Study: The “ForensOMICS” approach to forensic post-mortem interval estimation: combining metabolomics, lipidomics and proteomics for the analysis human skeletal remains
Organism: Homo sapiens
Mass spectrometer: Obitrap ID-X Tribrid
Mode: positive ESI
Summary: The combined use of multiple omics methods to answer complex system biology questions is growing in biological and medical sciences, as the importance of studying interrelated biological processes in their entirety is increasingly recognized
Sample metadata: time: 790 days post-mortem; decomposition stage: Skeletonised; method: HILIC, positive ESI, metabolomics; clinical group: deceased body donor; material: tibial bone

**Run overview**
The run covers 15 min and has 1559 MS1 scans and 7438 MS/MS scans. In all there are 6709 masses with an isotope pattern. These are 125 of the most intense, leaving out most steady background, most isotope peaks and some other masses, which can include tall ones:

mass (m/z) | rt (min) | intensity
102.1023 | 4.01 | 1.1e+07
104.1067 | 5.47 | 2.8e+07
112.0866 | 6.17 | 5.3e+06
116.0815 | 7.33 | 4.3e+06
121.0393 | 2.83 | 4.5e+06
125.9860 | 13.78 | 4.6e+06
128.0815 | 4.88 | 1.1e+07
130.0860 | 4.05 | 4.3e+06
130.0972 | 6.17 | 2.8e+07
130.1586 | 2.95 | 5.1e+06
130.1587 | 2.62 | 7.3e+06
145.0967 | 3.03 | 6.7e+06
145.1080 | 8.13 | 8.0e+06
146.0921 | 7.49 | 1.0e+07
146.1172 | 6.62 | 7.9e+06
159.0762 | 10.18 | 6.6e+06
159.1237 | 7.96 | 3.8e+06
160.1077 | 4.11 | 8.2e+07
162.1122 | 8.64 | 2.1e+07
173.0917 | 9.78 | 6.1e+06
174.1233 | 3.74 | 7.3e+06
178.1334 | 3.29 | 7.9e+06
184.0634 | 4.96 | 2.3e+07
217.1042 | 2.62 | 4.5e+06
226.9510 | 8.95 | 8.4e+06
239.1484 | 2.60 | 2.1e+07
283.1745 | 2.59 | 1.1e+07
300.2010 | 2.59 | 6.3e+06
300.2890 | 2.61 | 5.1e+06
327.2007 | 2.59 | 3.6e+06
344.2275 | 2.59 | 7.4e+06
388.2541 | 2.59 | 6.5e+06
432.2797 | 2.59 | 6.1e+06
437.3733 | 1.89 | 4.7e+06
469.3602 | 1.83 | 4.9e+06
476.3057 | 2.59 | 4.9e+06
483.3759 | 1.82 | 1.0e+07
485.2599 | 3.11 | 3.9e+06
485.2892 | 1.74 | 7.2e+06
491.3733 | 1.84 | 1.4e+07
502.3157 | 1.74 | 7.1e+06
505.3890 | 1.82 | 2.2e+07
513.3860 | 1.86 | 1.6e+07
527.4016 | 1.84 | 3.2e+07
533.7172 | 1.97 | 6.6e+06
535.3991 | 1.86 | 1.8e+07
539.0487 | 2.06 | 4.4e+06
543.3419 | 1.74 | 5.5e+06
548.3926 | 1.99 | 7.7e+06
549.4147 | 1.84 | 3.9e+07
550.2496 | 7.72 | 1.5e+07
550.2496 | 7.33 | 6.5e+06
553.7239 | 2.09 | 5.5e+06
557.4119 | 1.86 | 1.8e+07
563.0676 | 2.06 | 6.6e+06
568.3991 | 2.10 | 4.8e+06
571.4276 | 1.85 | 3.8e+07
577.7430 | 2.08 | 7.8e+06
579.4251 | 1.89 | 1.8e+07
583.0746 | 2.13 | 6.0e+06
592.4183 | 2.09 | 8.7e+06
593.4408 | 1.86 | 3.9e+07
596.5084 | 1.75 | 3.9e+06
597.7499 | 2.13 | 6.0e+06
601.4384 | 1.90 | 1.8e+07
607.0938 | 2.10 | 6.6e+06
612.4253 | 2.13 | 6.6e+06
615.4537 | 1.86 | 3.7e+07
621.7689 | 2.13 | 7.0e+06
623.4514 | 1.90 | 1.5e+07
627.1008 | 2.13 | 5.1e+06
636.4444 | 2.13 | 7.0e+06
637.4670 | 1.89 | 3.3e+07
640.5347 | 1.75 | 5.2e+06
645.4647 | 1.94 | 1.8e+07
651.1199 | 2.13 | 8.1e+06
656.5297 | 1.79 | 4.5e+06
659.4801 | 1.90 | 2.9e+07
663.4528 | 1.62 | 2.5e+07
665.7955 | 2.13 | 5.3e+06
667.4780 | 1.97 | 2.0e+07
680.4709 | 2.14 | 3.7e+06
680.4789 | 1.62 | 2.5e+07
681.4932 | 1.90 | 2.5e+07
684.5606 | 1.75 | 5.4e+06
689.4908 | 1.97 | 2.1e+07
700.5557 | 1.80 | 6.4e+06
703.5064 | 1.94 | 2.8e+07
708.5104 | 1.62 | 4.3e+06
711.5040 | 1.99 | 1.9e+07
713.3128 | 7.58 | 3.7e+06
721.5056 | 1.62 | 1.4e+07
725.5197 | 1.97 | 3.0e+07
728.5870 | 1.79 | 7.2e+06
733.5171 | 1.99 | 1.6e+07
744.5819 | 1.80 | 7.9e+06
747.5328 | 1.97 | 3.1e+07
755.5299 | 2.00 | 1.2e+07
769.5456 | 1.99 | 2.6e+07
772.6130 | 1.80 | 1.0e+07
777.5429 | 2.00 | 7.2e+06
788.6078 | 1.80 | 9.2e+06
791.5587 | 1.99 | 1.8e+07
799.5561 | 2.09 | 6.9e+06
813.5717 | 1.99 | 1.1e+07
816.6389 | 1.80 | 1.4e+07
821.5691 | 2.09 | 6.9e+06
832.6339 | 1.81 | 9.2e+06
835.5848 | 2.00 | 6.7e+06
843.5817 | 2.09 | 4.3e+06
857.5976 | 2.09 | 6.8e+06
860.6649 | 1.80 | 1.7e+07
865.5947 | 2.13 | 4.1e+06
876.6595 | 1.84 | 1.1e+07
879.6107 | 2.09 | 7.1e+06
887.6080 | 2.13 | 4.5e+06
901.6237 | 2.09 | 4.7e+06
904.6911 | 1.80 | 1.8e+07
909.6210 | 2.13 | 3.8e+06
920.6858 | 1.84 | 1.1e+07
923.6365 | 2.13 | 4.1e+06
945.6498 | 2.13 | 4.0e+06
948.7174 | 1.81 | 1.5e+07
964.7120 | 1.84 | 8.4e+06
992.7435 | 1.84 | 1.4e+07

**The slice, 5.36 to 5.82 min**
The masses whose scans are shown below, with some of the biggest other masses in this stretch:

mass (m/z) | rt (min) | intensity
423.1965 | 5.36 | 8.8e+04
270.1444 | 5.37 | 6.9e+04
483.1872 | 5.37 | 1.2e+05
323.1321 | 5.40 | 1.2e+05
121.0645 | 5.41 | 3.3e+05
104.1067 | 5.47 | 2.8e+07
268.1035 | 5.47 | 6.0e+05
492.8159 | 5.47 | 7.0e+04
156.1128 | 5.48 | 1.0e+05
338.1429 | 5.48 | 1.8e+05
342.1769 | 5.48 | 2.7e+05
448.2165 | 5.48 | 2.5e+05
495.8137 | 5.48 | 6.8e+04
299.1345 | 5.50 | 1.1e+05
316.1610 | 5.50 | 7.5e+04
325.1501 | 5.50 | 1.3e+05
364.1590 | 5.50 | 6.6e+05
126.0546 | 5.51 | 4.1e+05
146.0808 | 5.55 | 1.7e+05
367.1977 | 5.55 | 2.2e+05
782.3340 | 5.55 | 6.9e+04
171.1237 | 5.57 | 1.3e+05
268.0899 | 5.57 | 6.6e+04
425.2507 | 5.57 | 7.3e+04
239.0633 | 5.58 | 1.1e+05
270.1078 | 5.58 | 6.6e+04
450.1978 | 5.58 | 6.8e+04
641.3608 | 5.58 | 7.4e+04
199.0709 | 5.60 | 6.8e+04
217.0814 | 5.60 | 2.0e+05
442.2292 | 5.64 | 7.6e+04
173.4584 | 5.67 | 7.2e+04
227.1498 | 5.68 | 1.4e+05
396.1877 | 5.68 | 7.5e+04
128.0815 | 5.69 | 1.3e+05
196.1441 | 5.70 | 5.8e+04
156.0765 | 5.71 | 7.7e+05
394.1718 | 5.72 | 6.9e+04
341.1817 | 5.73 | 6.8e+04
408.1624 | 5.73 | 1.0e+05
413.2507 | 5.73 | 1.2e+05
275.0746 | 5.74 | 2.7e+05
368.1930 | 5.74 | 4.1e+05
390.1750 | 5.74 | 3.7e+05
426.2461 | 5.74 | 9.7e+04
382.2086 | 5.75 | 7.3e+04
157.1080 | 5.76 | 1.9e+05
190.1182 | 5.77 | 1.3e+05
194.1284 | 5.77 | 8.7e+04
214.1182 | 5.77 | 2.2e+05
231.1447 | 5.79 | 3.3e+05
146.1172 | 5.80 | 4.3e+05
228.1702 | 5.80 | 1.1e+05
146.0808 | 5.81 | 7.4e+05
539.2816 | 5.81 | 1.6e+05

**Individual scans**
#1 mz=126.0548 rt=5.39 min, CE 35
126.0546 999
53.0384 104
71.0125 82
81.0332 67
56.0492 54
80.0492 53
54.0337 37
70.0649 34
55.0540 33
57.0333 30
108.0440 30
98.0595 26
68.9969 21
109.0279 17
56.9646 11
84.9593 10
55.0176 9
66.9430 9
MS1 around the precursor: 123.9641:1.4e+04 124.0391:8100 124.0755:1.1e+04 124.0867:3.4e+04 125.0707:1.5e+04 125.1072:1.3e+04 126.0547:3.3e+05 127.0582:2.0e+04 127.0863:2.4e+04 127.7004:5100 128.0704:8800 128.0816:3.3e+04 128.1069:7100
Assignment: Ion C6H8NO2+, likely [M+H]+ of C6H7NO2; structure open.
Possible structures for C6H7NO2 [M+H]+ (probability): 2-methyl-4H-1,4-oxazepin-5-one, CC1=CNC(=O)C=CO1: 0.06; Cc1occc(=O)c1N (in silico): 0.04; Cc1c(N)occc1=O (in silico): 0.03; not listed: 0.87
Peak assignments: 53.0384 C4H5+ (C2H3NO2 lost); 54.0337 C3H4N+ (C3H4O2 lost); 55.0176 C3H3O+ (C3H5NO lost); 55.0540 C4H7+ (C2HNO2 lost); 56.0492 C3H6N+ (C3H2O2 lost); 57.0333 C3H5O+ (C3H3NO lost); 68.9969 C3HO2+ (C3H7N lost); 70.0649 C4H8N+ (C2O2 lost); 71.0125 C3H3O2+ (C3H5N lost); 80.0492 C5H6N+ (CH2O2 lost); 81.0332 C5H5O+ (CH3NO lost); 98.0595 C5H8NO+ (CO lost); 108.0440 C6H6NO+ (H2O lost); 109.0279 C6H5O2+ (NH3 lost); 126.0546 C6H8NO2+ (precursor)

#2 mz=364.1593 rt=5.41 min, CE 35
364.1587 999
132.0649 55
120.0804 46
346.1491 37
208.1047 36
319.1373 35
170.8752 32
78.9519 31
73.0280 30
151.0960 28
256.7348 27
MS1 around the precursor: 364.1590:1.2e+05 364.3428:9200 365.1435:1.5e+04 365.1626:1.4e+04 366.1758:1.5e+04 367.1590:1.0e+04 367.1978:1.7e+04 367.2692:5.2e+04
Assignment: Formula only (level 4): ion C15H26NO9+; adduct uncertain.
Peak assignments: 73.0280 C3H5O2+; 120.0804 C8H10N+; 132.0649 C5H10NO3+; 151.0960 C6H15O4+; 319.1373 C14H23O8+ (CH3NO lost); 346.1491 C15H24NO8+ (H2O lost); 364.1587 C15H26NO9+ (precursor)

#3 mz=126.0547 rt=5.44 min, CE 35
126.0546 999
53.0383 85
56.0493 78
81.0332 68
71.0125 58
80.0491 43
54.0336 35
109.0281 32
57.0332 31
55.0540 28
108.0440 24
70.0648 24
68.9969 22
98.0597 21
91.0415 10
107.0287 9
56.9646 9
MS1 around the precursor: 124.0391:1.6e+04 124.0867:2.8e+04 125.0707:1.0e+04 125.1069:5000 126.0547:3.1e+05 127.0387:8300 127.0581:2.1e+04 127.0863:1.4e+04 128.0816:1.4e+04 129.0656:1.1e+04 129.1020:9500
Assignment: The ion is C6H8NO2+.
Peak assignments: 53.0383 C4H5+ (C2H3NO2 lost); 54.0336 C3H4N+ (C3H4O2 lost); 55.0540 C4H7+ (C2HNO2 lost); 56.0493 C3H6N+ (C3H2O2 lost); 57.0332 C3H5O+ (C3H3NO lost); 68.9969 C3HO2+ (C3H7N lost); 70.0648 C4H8N+ (C2O2 lost); 71.0125 C3H3O2+ (C3H5N lost); 80.0491 C5H6N+ (CH2O2 lost); 81.0332 C5H5O+ (CH3NO lost); 91.0415 C6H5N+•; 98.0597 C5H8NO+ (CO lost); 108.0440 C6H6NO+ (H2O lost); 109.0281 C6H5O2+ (NH3 lost); 126.0546 C6H8NO2+ (precursor)

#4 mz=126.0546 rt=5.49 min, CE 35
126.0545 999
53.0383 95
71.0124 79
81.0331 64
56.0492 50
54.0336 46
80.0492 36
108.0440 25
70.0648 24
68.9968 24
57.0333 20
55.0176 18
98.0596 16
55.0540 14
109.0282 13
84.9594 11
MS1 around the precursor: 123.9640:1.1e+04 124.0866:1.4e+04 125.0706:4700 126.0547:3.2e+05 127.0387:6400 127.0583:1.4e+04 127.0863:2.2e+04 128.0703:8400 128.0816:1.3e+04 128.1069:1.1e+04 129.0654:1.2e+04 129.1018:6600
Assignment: The ion is C6H8NO2+.
Peak assignments: 53.0383 C4H5+ (C2H3NO2 lost); 54.0336 C3H4N+ (C3H4O2 lost); 55.0176 C3H3O+ (C3H5NO lost); 55.0540 C4H7+ (C2HNO2 lost); 56.0492 C3H6N+ (C3H2O2 lost); 57.0333 C3H5O+ (C3H3NO lost); 68.9968 C3HO2+ (C3H7N lost); 70.0648 C4H8N+ (C2O2 lost); 71.0124 C3H3O2+ (C3H5N lost); 80.0492 C5H6N+ (CH2O2 lost); 81.0331 C5H5O+ (CH3NO lost); 98.0596 C5H8NO+ (CO lost); 108.0440 C6H6NO+ (H2O lost); 109.0282 C6H5O2+ (NH3 lost); 126.0545 C6H8NO2+ (precursor)

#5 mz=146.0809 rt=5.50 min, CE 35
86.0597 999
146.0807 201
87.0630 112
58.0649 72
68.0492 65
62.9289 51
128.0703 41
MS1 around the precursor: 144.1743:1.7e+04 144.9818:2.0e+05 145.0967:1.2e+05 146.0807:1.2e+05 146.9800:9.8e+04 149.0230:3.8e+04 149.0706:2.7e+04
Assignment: Ion C6H12NO3+, likely [M+H]+ of C6H11NO3; structure open.
Possible structures for C6H11NO3 [M+H]+ (probability): COC(=O)C1CC(O)CN1: 0.43; not listed: 0.57
Peak assignments: 58.0649 C3H8N+ (C3H4O3 lost); 68.0492 C4H6N+ (C2H6O3 lost); 86.0597 C4H8NO+ (C2H4O2 lost); 128.0703 C6H10NO2+ (H2O lost); 146.0807 C6H12NO3+ (precursor)

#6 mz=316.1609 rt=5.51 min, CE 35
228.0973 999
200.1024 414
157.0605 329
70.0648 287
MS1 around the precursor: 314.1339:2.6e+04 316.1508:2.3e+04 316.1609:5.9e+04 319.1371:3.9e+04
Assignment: The ion is C12H22N5O5+.
Peak assignments: 70.0648 C4H8N+; 157.0605 C6H9N2O3+; 200.1024 C8H14N3O3+; 228.0973 C9H14N3O4+ (C3H8N2O lost)

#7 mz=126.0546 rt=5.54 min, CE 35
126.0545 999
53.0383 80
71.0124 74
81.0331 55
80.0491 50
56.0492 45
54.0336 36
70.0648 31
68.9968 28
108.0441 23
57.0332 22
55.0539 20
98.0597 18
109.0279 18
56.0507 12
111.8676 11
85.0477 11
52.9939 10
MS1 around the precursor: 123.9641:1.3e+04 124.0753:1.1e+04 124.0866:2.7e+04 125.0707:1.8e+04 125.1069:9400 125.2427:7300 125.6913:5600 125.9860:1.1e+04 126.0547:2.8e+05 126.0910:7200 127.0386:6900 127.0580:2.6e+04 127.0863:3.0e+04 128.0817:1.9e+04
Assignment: The ion is C6H8NO2+.
Peak assignments: 53.0383 C4H5+ (C2H3NO2 lost); 54.0336 C3H4N+ (C3H4O2 lost); 55.0539 C4H7+ (C2HNO2 lost); 56.0492 C3H6N+ (C3H2O2 lost); 57.0332 C3H5O+ (C3H3NO lost); 68.9968 C3HO2+ (C3H7N lost); 70.0648 C4H8N+ (C2O2 lost); 71.0124 C3H3O2+ (C3H5N lost); 80.0491 C5H6N+ (CH2O2 lost); 81.0331 C5H5O+ (CH3NO lost); 98.0597 C5H8NO+ (CO lost); 108.0441 C6H6NO+ (H2O lost); 109.0279 C6H5O2+ (NH3 lost); 126.0545 C6H8NO2+ (precursor)

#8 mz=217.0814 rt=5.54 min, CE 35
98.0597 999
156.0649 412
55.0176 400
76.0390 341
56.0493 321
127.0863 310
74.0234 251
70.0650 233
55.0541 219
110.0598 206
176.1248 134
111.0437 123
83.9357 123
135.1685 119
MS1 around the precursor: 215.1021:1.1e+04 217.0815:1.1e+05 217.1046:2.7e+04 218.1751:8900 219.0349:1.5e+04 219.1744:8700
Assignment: The ion is C8H13N2O5+. Likely class: Carboxylic acids and derivatives.
Peak assignments: 55.0176 C3H3O+; 55.0541 C4H7+; 56.0493 C3H6N+; 70.0650 C4H8N+; 74.0234 C2H4NO2+; 76.0390 C2H6NO2+; 98.0597 C5H8NO+; 110.0598 C6H8NO+; 111.0437 C6H7O2+; 127.0863 C6H11N2O+ (C2H2O4 lost); 156.0649 C7H10NO3+ (CH3NO2 lost)

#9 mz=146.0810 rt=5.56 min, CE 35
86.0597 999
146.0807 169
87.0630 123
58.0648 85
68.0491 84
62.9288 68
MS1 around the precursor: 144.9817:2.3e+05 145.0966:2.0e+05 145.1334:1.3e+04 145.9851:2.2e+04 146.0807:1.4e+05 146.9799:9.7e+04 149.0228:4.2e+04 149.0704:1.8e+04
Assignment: Ion C6H12NO3+, likely [M+H]+ of C6H11NO3; structure open.
Possible structures for C6H11NO3 [M+H]+ (probability): COC(=O)C1CC(O)CN1: 0.43; not listed: 0.57
Peak assignments: 58.0648 C3H8N+ (C3H4O3 lost); 68.0491 C4H6N+ (C2H6O3 lost); 86.0597 C4H8NO+ (C2H4O2 lost); 146.0807 C6H12NO3+ (precursor)

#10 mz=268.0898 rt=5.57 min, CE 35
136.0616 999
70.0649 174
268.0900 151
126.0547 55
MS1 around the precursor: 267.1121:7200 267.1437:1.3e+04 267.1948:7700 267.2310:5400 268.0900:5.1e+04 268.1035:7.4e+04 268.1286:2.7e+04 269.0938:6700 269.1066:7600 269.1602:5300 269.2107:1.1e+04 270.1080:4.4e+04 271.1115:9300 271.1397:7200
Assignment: Unassigned. The spectrum may be mixed.

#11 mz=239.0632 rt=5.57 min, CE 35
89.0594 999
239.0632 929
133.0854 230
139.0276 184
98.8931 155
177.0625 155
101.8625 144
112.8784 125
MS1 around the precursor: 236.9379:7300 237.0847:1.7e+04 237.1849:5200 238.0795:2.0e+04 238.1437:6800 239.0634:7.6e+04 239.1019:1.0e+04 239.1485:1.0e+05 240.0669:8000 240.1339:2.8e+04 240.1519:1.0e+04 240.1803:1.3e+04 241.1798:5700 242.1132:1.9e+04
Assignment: The ion is C8H12N2NaO5+. This ion alone may not settle the call.
Peak assignments: 89.0594 C4H9O2+; 177.0625 C7H10N2NaO2+ (CH2O3 lost); 239.0632 C8H12N2NaO5+ (precursor)

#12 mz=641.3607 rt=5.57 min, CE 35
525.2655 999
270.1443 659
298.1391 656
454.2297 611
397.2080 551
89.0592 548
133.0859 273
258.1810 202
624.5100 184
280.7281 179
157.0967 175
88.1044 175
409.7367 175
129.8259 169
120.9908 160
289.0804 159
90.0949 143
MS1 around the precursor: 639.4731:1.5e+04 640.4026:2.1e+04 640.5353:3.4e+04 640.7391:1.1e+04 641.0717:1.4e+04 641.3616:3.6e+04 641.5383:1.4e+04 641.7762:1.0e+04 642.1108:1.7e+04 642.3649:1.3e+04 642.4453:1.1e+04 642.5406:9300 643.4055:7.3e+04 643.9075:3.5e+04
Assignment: Ion formula probably C28H49N8O9+. The spectrum may be mixed.
Peak assignments: 89.0592 C4H9O2+; 133.0859 C6H13O3+; 157.0967 C7H13N2O2+; 258.1810 C12H24N3O3+; 289.0804 C14H13N2O5+; 397.2080 C20H31NO7+•; 454.2297 C22H34N2O8+•; 525.2655 C23H37N6O8+

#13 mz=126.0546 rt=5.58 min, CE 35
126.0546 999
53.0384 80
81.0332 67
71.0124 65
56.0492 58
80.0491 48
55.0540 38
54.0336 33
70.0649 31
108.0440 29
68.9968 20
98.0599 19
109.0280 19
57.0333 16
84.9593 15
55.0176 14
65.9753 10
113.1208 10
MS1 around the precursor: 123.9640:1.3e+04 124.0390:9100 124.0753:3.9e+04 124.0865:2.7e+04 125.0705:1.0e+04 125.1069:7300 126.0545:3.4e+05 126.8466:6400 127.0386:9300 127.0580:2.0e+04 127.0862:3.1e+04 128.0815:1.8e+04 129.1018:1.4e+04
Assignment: The ion is C6H8NO2+.
Peak assignments: 53.0384 C4H5+ (C2H3NO2 lost); 54.0336 C3H4N+ (C3H4O2 lost); 55.0176 C3H3O+ (C3H5NO lost); 55.0540 C4H7+ (C2HNO2 lost); 56.0492 C3H6N+ (C3H2O2 lost); 57.0333 C3H5O+ (C3H3NO lost); 68.9968 C3HO2+ (C3H7N lost); 70.0649 C4H8N+ (C2O2 lost); 71.0124 C3H3O2+ (C3H5N lost); 80.0491 C5H6N+ (CH2O2 lost); 81.0332 C5H5O+ (CH3NO lost); 98.0599 C5H8NO+ (CO lost); 108.0440 C6H6NO+ (H2O lost); 109.0280 C6H5O2+ (NH3 lost); 126.0546 C6H8NO2+ (precursor)

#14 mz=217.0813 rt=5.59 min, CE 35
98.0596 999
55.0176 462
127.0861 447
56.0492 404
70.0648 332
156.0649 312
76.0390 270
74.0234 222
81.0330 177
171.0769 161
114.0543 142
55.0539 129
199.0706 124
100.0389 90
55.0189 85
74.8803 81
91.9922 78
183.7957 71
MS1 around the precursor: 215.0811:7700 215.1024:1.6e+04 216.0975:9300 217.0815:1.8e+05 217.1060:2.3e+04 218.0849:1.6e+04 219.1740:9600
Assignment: The ion is C8H13N2O5+. Likely class: Carboxylic acids and derivatives.
Peak assignments: 55.0176 C3H3O+; 55.0539 C4H7+; 56.0492 C3H6N+; 70.0648 C4H8N+; 74.0234 C2H4NO2+; 76.0390 C2H6NO2+; 81.0330 C5H5O+; 98.0596 C5H8NO+; 100.0389 C4H6NO2+; 114.0543 C5H8NO2+; 127.0861 C6H11N2O+ (C2H2O4 lost); 156.0649 C7H10NO3+ (CH3NO2 lost); 199.0706 C8H11N2O4+ (H2O lost)

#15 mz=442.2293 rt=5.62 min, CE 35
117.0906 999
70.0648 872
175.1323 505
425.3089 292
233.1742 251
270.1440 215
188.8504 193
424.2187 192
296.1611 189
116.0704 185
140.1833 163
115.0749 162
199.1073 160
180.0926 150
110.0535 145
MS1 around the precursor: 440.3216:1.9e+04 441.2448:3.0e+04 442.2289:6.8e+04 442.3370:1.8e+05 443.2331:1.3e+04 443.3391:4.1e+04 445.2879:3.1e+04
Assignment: Not annotated. The spectrum may be mixed.

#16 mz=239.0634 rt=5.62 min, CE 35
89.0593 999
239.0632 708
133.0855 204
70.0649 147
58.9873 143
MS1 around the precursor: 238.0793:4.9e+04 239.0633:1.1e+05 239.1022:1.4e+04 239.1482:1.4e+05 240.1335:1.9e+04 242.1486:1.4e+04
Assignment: The ion is C8H12N2NaO5+. Likely class: Carboxylic acids and derivatives. This ion alone may not settle the call.
Peak assignments: 70.0649 C4H8N+; 89.0593 C4H9O2+; 239.0632 C8H12N2NaO5+ (precursor)

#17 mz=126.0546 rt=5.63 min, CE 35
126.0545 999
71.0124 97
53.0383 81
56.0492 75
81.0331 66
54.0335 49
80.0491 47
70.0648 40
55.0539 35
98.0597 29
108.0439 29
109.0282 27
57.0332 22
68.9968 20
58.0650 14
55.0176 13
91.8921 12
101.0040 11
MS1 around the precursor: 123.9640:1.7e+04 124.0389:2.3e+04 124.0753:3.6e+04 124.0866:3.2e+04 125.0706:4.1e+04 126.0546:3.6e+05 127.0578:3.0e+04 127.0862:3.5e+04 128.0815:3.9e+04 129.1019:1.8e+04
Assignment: The ion is C6H8NO2+.
Peak assignments: 53.0383 C4H5+ (C2H3NO2 lost); 54.0335 C3H4N+ (C3H4O2 lost); 55.0176 C3H3O+ (C3H5NO lost); 55.0539 C4H7+ (C2HNO2 lost); 56.0492 C3H6N+ (C3H2O2 lost); 57.0332 C3H5O+ (C3H3NO lost); 68.9968 C3HO2+ (C3H7N lost); 70.0648 C4H8N+ (C2O2 lost); 71.0124 C3H3O2+ (C3H5N lost); 80.0491 C5H6N+ (CH2O2 lost); 81.0331 C5H5O+ (CH3NO lost); 98.0597 C5H8NO+ (CO lost); 108.0439 C6H6NO+ (H2O lost); 109.0282 C6H5O2+ (NH3 lost); 126.0545 C6H8NO2+ (precursor)

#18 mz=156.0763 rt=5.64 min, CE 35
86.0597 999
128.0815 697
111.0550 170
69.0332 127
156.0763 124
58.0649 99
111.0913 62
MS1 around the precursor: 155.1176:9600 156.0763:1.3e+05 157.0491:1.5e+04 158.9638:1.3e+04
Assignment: The ion is C6H10N3O2+.
Peak assignments: 58.0649 C3H8N+ (C3H2N2O2 lost); 69.0332 C4H5O+ (C2H5N3O lost); 86.0597 C4H8NO+ (C2H2N2O lost); 111.0550 C5H7N2O+ (CH3NO lost); 128.0815 C5H10N3O+ (CO lost); 156.0763 C6H10N3O2+ (precursor)

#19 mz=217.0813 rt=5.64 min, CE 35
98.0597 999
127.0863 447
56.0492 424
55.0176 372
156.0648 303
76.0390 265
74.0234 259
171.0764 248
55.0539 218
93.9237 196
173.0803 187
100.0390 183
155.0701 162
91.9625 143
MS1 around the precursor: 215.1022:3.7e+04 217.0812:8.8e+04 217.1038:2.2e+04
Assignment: The ion is C8H13N2O5+. Likely class: Carboxylic acids and derivatives.
Peak assignments: 55.0176 C3H3O+; 55.0539 C4H7+; 56.0492 C3H6N+; 74.0234 C2H4NO2+; 76.0390 C2H6NO2+; 98.0597 C5H8NO+; 100.0390 C4H6NO2+; 127.0863 C6H11N2O+ (C2H2O4 lost); 156.0648 C7H10NO3+ (CH3NO2 lost); 171.0764 C7H11N2O3+ (CH2O2 lost)

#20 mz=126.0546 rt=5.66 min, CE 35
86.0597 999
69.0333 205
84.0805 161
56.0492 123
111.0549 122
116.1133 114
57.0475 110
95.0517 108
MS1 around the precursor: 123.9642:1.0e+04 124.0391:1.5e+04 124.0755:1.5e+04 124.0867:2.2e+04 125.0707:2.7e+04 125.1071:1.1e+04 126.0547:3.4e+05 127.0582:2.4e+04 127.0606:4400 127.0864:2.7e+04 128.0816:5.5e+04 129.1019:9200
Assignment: The ion is C6H8NO2+.
Possible structures for C6H7NO2 [M+H]+ (probability): 1-(2-oxoethenyl)pyrrolidin-2-one, O=C=CN1CCCC1=O: 0.11; not listed: 0.89
Peak assignments: 56.0492 C3H6N+ (C3H2O2 lost); 69.0333 C4H5O+ (C2H3NO lost)

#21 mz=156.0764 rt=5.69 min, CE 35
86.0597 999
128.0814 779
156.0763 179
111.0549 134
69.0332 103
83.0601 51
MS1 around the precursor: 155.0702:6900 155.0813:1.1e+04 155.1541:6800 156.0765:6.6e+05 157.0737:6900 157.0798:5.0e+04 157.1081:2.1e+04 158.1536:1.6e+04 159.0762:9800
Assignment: The ion is C6H10N3O2+.
Peak assignments: 69.0332 C4H5O+ (C2H5N3O lost); 83.0601 C4H7N2+ (C2H3NO2 lost); 86.0597 C4H8NO+ (C2H2N2O lost); 111.0549 C5H7N2O+ (CH3NO lost); 128.0814 C5H10N3O+ (CO lost); 156.0763 C6H10N3O2+ (precursor)

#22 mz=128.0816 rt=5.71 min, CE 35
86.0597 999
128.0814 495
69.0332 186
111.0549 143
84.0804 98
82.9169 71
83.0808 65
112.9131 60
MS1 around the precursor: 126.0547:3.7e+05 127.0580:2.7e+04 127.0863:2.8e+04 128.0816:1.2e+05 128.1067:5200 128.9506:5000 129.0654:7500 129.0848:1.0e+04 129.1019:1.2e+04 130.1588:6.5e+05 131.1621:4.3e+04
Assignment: The ion is C5H10N3O+.
Peak assignments: 69.0332 C4H5O+ (CH5N3 lost); 86.0597 C4H8NO+ (CH2N2 lost); 111.0549 C5H7N2O+ (NH3 lost); 128.0814 C5H10N3O+ (precursor)

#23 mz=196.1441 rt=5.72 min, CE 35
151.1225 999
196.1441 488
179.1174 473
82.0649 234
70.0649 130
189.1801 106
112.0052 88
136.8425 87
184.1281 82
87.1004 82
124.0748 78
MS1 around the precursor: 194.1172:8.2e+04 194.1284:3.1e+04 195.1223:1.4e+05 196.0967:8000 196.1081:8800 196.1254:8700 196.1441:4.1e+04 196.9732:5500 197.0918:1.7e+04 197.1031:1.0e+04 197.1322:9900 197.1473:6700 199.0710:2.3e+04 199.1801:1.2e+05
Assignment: Ion C10H18N3O+, likely [M+H]+ of C10H17N3O; structure open.
Possible structures for C10H17N3O [M+H]+ (probability): 1-(4-cyanobutyl)pyrrolidine-2-carboxamide, N#CCCCCN1CCCC1C(N)=O: 0.12; not listed: 0.88
Peak assignments: 70.0649 C4H8N+; 82.0649 C5H8N+; 124.0748 C7H10NO+ (C3H8N2 lost); 151.1225 C9H15N2+ (CH3NO lost); 179.1174 C10H15N2O+ (NH3 lost); 196.1441 C10H18N3O+ (precursor)

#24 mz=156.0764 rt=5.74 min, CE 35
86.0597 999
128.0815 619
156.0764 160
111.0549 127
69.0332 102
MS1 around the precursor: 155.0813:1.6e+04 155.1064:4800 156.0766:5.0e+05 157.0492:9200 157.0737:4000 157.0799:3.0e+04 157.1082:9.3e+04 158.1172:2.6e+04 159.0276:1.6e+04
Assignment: The ion is C6H10N3O2+.
Peak assignments: 69.0332 C4H5O+ (C2H5N3O lost); 86.0597 C4H8NO+ (C2H2N2O lost); 111.0549 C5H7N2O+ (CH3NO lost); 128.0815 C5H10N3O+ (CO lost); 156.0764 C6H10N3O2+ (precursor)

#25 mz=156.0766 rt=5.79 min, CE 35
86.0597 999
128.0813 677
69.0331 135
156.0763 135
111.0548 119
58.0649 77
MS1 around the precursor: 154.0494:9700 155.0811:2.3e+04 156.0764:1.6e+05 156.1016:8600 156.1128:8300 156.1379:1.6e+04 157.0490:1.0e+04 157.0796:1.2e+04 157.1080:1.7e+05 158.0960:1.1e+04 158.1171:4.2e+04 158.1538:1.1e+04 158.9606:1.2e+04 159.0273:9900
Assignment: The ion is C6H10N3O2+.
Peak assignments: 58.0649 C3H8N+ (C3H2N2O2 lost); 69.0331 C4H5O+ (C2H5N3O lost); 86.0597 C4H8NO+ (C2H2N2O lost); 111.0548 C5H7N2O+ (CH3NO lost); 128.0813 C5H10N3O+ (CO lost); 156.0763 C6H10N3O2+ (precursor)

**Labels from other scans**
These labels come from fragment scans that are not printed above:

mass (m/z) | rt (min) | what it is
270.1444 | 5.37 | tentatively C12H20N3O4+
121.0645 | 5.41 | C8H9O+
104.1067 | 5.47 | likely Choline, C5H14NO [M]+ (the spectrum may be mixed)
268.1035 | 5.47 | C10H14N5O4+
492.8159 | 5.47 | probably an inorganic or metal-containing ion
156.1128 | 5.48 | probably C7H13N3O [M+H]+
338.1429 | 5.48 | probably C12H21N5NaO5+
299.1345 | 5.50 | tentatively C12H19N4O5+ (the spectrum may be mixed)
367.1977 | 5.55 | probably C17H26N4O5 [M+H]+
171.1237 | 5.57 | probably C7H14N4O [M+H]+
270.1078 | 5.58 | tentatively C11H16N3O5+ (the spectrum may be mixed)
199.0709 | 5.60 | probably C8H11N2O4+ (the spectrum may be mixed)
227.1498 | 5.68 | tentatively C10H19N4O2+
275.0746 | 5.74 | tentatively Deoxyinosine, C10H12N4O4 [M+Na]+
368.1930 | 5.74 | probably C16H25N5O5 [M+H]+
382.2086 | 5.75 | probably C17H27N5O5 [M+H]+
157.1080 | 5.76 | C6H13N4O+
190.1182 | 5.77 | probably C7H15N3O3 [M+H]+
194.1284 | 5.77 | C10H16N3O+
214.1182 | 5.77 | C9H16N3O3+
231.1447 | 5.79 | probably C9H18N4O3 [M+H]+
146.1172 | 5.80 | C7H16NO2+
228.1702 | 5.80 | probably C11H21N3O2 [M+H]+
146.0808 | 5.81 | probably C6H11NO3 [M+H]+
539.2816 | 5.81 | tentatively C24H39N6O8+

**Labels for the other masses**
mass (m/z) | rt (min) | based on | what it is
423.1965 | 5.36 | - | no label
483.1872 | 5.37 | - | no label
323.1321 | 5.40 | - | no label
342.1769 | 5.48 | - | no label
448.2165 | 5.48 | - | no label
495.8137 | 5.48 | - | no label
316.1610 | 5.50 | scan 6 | C12H22N5O5+
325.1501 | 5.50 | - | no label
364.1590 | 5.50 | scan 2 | C15H26NO9+
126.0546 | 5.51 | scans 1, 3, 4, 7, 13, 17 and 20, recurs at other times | probably C6H7NO2 [M+H]+ (perhaps background, or a peak's tail)
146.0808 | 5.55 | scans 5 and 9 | probably C6H11NO3 [M+H]+
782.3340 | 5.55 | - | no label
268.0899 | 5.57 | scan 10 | no label
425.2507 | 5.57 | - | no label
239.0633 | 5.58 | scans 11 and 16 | probably C8H12N2NaO5+
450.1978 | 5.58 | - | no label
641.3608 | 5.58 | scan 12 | tentatively C28H49N8O9+ (the spectrum may be mixed)
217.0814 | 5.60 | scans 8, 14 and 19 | C8H13N2O5+
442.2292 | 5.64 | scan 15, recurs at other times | no label (perhaps background, or a peak's tail)
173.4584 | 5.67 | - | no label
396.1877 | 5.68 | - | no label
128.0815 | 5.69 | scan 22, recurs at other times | C5H10N3O+ (perhaps background, or a peak's tail)
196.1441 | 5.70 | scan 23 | probably C10H17N3O [M+H]+
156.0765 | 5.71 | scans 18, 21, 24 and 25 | C6H10N3O2+
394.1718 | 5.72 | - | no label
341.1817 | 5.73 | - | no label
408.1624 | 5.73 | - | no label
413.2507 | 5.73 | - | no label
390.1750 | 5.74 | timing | probably [M+Na]+ of the molecule that gives 368.1930 (C16H25N5O5)
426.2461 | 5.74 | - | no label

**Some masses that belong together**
- At 5.74 min, 2 masses probably come from one molecule, C16H25N5O5: 368.1930 [M+H]+ and 390.1750 [M+Na]+.